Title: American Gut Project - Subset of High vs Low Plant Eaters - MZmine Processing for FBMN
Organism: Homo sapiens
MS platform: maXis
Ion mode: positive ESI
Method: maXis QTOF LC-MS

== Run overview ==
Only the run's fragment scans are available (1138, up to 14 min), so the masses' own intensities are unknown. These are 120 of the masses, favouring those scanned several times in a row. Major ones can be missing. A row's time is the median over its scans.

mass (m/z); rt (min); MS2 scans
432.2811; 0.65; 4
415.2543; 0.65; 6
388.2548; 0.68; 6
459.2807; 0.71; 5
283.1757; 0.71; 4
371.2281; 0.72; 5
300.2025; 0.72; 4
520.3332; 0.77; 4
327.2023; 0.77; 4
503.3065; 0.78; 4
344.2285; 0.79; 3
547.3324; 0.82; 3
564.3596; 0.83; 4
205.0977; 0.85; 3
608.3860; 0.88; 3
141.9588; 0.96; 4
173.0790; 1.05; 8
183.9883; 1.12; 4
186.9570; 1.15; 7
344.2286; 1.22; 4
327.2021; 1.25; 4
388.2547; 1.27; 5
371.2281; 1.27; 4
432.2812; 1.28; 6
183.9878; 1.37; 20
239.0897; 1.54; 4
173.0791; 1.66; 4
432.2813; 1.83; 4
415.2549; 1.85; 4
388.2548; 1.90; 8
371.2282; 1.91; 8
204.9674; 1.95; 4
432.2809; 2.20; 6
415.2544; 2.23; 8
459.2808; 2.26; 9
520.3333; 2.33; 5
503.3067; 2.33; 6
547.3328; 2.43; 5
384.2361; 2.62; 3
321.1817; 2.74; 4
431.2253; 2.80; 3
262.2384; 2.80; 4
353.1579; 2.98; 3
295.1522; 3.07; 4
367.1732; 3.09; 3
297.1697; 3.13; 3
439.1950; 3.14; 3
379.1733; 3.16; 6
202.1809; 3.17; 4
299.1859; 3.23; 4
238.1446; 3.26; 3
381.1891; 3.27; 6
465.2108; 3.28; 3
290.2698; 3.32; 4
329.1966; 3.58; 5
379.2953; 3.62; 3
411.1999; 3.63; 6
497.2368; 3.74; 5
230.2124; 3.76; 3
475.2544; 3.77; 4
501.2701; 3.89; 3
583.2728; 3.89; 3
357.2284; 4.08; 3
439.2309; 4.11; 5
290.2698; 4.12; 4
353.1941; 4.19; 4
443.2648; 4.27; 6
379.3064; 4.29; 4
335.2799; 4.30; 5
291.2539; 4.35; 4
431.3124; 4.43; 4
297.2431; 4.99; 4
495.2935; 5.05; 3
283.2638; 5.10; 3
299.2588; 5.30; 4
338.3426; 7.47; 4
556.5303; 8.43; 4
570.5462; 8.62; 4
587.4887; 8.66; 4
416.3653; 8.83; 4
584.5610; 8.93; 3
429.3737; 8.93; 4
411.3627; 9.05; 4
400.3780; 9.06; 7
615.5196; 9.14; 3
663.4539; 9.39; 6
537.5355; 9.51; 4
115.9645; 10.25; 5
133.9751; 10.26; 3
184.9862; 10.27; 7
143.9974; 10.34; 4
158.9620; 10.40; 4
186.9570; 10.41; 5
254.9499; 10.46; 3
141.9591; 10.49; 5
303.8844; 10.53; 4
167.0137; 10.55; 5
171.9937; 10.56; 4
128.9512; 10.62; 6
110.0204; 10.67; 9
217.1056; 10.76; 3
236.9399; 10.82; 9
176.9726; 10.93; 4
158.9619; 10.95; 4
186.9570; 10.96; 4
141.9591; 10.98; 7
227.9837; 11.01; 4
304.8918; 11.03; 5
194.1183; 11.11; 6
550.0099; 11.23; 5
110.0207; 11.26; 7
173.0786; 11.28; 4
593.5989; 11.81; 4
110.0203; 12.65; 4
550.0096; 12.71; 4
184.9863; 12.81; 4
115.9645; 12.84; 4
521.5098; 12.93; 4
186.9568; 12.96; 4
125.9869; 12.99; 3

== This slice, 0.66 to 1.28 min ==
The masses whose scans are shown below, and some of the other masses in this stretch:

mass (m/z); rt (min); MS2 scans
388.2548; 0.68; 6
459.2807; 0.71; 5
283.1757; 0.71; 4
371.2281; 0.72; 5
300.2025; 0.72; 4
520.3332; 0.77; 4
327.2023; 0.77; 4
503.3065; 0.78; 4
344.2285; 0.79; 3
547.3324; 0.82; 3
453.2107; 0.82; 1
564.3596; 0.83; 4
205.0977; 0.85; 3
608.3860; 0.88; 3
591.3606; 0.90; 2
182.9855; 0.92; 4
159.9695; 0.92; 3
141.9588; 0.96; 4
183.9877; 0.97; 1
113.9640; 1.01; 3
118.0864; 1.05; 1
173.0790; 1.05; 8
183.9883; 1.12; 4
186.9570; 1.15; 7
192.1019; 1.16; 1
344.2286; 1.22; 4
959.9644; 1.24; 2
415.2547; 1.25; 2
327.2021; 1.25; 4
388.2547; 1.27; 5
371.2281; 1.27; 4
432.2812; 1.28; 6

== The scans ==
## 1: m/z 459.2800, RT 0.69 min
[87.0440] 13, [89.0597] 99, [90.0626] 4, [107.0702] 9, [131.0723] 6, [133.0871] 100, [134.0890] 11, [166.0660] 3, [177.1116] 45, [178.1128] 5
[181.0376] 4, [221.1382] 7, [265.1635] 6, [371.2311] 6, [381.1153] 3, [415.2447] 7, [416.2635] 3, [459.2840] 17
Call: Level 3: C20H42O11 | [M+H]+ | decaethylene glycol or isomer | OCCOCCOCCOCCOCCOCCOCCOCCOCCOCCO. Belongs to Organic oxygen compounds / Organooxygen compounds.

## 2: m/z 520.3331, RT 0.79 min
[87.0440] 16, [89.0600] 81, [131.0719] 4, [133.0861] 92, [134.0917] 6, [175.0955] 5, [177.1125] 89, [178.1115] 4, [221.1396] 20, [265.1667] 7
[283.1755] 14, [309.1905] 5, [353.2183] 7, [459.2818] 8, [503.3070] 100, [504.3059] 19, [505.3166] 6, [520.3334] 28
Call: C22H46O12, [M+NH4]+: undecaethylene glycol or an isomer (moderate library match). OCCOCCOCCOCCOCCOCCOCCOCCOCCOCCOCCO. Belongs to Organooxygen compounds.

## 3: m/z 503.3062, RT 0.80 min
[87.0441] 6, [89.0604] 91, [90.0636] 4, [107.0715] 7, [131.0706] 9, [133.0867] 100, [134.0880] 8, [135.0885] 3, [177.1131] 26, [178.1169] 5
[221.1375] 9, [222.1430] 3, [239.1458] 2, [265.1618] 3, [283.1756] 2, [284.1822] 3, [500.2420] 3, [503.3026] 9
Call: Comes out with scan 2, and together they fit one molecule, C22H46O12, as [M+NH4]+ there and [M+H]+ here. Neutral formula C22H46O12 ([M+H]+); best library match undecaethylene glycol, SMILES OCCOCCOCCOCCOCCOCCOCCOCCOCCOCCOCCO. Belongs to Organooxygen compounds.

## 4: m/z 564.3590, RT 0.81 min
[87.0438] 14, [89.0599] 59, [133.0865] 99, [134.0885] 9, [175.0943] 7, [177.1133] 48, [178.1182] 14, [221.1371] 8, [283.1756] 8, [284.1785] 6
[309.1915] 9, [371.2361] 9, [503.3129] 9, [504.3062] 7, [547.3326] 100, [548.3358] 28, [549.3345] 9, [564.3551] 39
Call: [M+NH4]+ of C24H50O13. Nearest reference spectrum dodecaethylene glycol, OCCOCCOCCOCCOCCOCCOCCOCCOCCOCCOCCOCCO; the fit is partial, so an isomer is as likely. (Organic oxygen compounds > Organooxygen compounds)

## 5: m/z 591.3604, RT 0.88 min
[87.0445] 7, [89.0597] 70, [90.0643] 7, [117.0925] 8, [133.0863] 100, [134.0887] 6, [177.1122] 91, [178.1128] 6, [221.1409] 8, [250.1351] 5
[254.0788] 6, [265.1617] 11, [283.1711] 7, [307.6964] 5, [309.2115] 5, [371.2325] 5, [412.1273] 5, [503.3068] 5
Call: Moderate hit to HO-PEG13-OH, OCCOCCOCCOCCOCCOCCOCCOCCOCCOCCOCCOCCOCCO; C26H54O14 as [M+H]+. The formula is firmer than the structure.

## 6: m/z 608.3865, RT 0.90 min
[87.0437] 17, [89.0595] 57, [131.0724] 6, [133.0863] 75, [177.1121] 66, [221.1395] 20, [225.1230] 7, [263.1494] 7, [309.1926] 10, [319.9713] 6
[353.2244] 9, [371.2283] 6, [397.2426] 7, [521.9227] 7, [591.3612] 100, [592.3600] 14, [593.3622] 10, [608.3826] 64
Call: Elutes with scan 5, and the two masses fit one molecule, C26H54O14, as [M+H]+ there and [M+NH4]+ here. Losses from the precursor: NH3 to 591.3612. [M+NH4]+ of C26H54O14, probably HO-PEG13-OH, OCCOCCOCCOCCOCCOCCOCCOCCOCCOCCOCCOCCOCCO. (p = 0.83). Likely class: Organooxygen compounds.
Structure candidates for C26H54O14 [M+NH4]+, most likely first: HO-PEG13-OH, OCCOCCOCCOCCOCCOCCOCCOCCOCCOCCOCCOCCOCCO, p=0.83; none of these, p=0.17

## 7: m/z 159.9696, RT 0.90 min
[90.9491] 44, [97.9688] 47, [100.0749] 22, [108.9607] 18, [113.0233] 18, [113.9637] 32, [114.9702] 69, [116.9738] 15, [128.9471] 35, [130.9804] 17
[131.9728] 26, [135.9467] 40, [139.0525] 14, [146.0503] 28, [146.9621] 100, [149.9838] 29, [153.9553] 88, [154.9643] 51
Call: Likely inorganic or metal-containing ion. (p = 0.80)

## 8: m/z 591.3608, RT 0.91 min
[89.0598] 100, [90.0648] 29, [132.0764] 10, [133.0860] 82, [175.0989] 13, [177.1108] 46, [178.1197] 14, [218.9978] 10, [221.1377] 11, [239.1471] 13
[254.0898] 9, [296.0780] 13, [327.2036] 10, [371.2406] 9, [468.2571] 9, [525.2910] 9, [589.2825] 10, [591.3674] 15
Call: Comes out with scan 6, and together they fit one molecule, C26H54O14, as [M+NH4]+ there and [M+H]+ here. [M+H]+ of C26H54O14, probably HO-PEG13-OH, OCCOCCOCCOCCOCCOCCOCCOCCOCCOCCOCCOCCOCCO. (p = 0.83). Likely class: Organooxygen compounds.
Structure candidates for C26H54O14 [M+H]+, most likely first: HO-PEG13-OH, OCCOCCOCCOCCOCCOCCOCCOCCOCCOCCOCCOCCOCCO, p=0.83; none of these, p=0.17

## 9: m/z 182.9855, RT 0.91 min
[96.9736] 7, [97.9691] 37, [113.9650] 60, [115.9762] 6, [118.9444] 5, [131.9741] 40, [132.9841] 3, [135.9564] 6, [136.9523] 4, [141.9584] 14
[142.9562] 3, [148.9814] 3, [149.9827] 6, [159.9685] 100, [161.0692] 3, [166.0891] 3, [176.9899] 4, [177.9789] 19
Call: Likely inorganic or metal-containing ion. (p = 0.80)

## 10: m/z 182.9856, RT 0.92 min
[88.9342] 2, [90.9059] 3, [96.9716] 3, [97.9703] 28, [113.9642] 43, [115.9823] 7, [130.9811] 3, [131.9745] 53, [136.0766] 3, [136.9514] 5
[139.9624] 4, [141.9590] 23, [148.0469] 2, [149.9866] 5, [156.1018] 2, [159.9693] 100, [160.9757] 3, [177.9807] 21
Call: Likely inorganic or metal-containing ion. (p = 0.80)

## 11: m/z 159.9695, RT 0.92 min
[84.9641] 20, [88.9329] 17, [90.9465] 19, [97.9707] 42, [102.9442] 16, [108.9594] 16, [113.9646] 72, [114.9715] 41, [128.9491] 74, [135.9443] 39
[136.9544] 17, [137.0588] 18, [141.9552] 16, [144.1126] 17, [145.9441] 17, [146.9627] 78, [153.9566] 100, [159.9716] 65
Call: Likely inorganic or metal-containing ion. A better scan would help confirm this. (p = 0.78)

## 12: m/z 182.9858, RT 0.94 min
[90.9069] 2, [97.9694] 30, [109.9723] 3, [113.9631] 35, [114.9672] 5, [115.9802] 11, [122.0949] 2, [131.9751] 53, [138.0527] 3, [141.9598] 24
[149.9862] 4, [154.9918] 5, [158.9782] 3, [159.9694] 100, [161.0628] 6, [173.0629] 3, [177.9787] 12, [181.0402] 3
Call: Likely inorganic or metal-containing ion. (p = 0.80)

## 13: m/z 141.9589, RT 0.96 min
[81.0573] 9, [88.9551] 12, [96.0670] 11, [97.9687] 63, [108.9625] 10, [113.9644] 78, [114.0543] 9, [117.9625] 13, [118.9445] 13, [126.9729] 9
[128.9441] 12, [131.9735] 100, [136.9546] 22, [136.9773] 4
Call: Likely inorganic or metal-containing ion. (p = 0.80)

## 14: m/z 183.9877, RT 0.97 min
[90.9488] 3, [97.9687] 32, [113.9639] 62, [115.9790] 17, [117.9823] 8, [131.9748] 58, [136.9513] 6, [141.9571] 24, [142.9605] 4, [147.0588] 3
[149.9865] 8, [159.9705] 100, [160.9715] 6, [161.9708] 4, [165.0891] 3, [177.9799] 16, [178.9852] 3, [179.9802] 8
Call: Likely inorganic or metal-containing ion. (p = 0.80)

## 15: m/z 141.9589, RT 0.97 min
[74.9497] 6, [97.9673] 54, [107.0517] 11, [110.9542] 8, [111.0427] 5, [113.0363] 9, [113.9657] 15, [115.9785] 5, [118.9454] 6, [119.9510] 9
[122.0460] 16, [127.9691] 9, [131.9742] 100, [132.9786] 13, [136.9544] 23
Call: Likely inorganic or metal-containing ion. (p = 0.80)

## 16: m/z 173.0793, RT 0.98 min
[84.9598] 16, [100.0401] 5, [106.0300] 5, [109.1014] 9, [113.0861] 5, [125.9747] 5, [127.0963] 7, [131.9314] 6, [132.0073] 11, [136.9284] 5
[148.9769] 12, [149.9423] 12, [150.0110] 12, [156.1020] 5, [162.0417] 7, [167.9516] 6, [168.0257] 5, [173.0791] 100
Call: Best ion formula, uncertain: C6H14NaO4+. The call may need more than this one scan.

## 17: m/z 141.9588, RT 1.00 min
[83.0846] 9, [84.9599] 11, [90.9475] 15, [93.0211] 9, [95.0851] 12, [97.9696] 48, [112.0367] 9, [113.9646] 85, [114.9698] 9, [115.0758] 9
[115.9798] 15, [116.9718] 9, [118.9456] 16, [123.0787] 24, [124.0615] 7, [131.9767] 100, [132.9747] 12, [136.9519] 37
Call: Likely inorganic or metal-containing ion. (p = 0.80)

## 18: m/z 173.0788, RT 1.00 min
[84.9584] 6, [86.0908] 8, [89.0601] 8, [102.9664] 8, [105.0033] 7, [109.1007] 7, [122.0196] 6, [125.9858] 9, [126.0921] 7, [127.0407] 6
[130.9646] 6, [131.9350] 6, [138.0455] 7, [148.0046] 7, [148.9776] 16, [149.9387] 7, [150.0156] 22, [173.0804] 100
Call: Best ion formula, uncertain: C6H14NaO4+. The call may need more than this one scan.

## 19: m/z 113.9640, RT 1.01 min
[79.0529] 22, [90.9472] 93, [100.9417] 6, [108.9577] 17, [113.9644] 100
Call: Likely inorganic or metal-containing ion. A better scan would help confirm this. (p = 0.78)

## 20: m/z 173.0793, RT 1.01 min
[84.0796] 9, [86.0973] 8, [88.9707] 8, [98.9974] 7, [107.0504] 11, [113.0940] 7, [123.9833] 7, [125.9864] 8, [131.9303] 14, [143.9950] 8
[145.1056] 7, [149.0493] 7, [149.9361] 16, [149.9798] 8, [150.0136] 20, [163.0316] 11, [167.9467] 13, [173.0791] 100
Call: Unassigned.

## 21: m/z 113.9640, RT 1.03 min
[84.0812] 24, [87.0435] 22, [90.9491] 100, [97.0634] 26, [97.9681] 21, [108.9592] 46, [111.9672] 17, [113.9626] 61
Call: Likely inorganic or metal-containing ion. A better scan would help confirm this. (p = 0.77)

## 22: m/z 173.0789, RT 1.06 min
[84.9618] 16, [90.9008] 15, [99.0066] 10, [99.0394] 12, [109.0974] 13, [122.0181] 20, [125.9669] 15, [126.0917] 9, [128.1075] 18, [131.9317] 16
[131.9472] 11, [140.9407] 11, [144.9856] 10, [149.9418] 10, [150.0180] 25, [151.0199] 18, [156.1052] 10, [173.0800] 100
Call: Best ion formula, uncertain: C6H14NaO4+. The call may need more than this one scan. Much of the strong signal is not assigned to this ion.

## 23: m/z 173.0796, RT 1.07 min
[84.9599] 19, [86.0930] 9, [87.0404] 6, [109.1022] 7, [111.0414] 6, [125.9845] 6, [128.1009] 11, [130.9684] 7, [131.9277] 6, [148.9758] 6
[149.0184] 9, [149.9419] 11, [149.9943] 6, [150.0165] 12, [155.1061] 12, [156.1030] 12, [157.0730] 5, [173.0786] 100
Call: No annotation.

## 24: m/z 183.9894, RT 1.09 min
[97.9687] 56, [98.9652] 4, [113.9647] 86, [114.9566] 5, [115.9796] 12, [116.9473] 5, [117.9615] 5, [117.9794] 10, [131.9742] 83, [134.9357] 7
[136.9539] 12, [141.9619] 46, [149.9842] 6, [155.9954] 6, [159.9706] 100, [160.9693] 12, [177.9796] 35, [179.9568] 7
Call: Likely inorganic or metal-containing ion. (p = 0.80)

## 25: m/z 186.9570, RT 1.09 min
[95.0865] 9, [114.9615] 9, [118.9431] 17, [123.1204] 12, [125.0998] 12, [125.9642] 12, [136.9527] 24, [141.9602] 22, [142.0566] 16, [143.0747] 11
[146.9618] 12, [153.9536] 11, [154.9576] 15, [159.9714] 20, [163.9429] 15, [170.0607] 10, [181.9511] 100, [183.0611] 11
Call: Likely inorganic or metal-containing ion. (p = 0.65)

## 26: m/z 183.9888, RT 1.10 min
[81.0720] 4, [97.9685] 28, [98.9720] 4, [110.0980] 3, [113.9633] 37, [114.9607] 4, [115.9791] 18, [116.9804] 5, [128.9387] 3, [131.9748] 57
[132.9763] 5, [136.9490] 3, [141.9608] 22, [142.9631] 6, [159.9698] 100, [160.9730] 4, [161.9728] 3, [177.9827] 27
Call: Likely inorganic or metal-containing ion. (p = 0.80)

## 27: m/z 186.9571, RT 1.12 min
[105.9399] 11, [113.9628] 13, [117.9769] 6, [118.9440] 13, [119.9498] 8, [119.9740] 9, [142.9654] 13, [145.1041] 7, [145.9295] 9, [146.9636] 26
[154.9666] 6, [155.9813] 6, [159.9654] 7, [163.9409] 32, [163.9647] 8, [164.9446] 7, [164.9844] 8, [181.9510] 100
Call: Likely inorganic or metal-containing ion. (p = 0.80)

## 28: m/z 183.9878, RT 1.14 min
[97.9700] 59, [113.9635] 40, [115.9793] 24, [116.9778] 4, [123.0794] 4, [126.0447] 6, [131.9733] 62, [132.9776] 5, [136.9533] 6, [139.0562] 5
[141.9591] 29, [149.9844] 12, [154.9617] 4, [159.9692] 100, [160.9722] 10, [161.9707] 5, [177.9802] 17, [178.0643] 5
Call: Likely inorganic or metal-containing ion. (p = 0.80)

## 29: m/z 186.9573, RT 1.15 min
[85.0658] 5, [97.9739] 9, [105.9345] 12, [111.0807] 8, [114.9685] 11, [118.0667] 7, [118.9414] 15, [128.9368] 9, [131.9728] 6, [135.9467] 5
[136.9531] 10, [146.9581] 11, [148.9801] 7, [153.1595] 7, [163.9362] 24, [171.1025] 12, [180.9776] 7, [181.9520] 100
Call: Likely inorganic or metal-containing ion. (p = 0.65)

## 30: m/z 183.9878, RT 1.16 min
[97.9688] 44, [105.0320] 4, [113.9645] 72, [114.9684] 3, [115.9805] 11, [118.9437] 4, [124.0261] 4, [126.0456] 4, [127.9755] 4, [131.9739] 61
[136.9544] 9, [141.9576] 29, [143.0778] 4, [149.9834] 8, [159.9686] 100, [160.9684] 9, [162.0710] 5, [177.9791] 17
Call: Likely inorganic or metal-containing ion. (p = 0.80)

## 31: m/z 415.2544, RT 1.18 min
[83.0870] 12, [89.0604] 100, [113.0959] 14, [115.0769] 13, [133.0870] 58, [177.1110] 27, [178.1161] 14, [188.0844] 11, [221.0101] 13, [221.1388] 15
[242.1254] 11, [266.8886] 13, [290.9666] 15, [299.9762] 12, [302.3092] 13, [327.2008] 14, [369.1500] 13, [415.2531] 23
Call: [M+H]+ of C18H38O10, probably Nonaethylene glycol, OCCOCCOCCOCCOCCOCCOCCOCCOCCO. (p = 0.82). Likely class: Organooxygen compounds.
Structure candidates for C18H38O10 [M+H]+, most likely first: Nonaethylene glycol, OCCOCCOCCOCCOCCOCCOCCOCCOCCO, p=0.82; OCCOCCOCCOCC(COCCO)COCCOCCOCCO, p=0.04; COCOCOCCCOCOCCCOCOCCCOCCOCCO, p=0.04; none of these, p=0.10

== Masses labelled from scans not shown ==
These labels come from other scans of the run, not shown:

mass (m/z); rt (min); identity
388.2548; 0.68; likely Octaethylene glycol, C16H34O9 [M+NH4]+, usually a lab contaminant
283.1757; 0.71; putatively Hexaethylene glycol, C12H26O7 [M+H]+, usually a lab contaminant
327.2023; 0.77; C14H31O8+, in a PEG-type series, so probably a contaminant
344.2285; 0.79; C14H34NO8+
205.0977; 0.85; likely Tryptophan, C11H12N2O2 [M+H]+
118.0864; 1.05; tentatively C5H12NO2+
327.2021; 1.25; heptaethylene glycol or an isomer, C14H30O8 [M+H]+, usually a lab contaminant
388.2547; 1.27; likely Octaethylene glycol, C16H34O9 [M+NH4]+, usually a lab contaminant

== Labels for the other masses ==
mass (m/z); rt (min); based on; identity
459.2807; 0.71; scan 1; tentatively decaethylene glycol or an isomer, C20H42O11 [M+H]+, usually a lab contaminant
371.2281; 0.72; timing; probably [M+H]+ of the molecule that gives 388.2548 (likely Octaethylene glycol), usually a lab contaminant
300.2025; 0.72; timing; probably [M+NH4]+ of the molecule that gives 283.1757 (putatively Hexaethylene glycol), usually a lab contaminant
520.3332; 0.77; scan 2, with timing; probably [M+NH4]+ of the molecule that gives 503.3065 (putatively undecaethylene glycol), usually a lab contaminant
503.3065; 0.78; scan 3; putatively undecaethylene glycol, C22H46O12 [M+H]+, usually a lab contaminant
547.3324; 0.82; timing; probably [M+H]+ of the molecule that gives 564.3596 (tentatively dodecaethylene glycol or an isomer), usually a lab contaminant
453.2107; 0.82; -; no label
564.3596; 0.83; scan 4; tentatively dodecaethylene glycol or an isomer, C24H50O13 [M+NH4]+, usually a lab contaminant
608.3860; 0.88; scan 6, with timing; probably [M+NH4]+ of the molecule that gives 591.3606 (likely HO-PEG13-OH), usually a lab contaminant
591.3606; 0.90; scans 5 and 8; likely HO-PEG13-OH, C26H54O14 [M+H]+, usually a lab contaminant
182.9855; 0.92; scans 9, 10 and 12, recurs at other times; probably an inorganic or metal-containing ion (perhaps background, or a peak's tail)
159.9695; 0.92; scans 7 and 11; probably an inorganic or metal-containing ion
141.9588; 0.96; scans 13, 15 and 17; probably an inorganic or metal-containing ion
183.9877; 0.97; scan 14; probably an inorganic or metal-containing ion
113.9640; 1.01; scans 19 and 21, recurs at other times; probably an inorganic or metal-containing ion (perhaps background, or a peak's tail)
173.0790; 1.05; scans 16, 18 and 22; tentatively C6H14NaO4+
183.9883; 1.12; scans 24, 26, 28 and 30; probably an inorganic or metal-containing ion
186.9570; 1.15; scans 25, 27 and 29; probably an inorganic or metal-containing ion
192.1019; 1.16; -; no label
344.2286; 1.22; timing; probably [M+NH4]+ of the molecule that gives 327.2021 (heptaethylene glycol or an isomer), usually a lab contaminant
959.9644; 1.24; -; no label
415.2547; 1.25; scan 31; likely Nonaethylene glycol, C18H38O10 [M+H]+, usually a lab contaminant
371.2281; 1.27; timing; probably [M+H]+ of the molecule that gives 388.2547 (likely Octaethylene glycol), usually a lab contaminant
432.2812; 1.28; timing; probably [M+NH4]+ of the molecule that gives 415.2547 (likely Nonaethylene glycol), usually a lab contaminant

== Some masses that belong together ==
- At 0.68 min, 2 masses probably come from one molecule, likely Octaethylene glycol (C16H34O9), usually a lab contaminant: 388.2548 [M+NH4]+ and 371.2281 [M+H]+.
- At 0.71 min, 2 masses probably come from one molecule, putatively Hexaethylene glycol (C12H26O7), usually a lab contaminant: 283.1757 [M+H]+ and 300.2025 [M+NH4]+.
- At 0.78 min, 2 masses probably come from one molecule, putatively undecaethylene glycol (C22H46O12), usually a lab contaminant: 503.3065 [M+H]+ and 520.3332 [M+NH4]+.
- At 0.83 min, 2 masses probably come from one molecule, tentatively dodecaethylene glycol or an isomer (C24H50O13), usually a lab contaminant: 564.3596 [M+NH4]+ and 547.3324 [M+H]+.
- At 0.90 min, 2 masses probably come from one molecule, likely HO-PEG13-OH (C26H54O14), usually a lab contaminant: 591.3606 [M+H]+ and 608.3860 [M+NH4]+.
- At 1.25 min, 2 masses probably come from one molecule, likely Nonaethylene glycol (C18H38O10), usually a lab contaminant: 415.2547 [M+H]+ and 432.2812 [M+NH4]+.
- At 1.25 min, 2 masses probably come from one molecule, heptaethylene glycol or an isomer (C14H30O8), usually a lab contaminant: 327.2021 [M+H]+ and 344.2286 [M+NH4]+.
- At 1.27 min, 2 masses probably come from one molecule, likely Octaethylene glycol (C16H34O9), usually a lab contaminant: 388.2547 [M+NH4]+ and 371.2281 [M+H]+.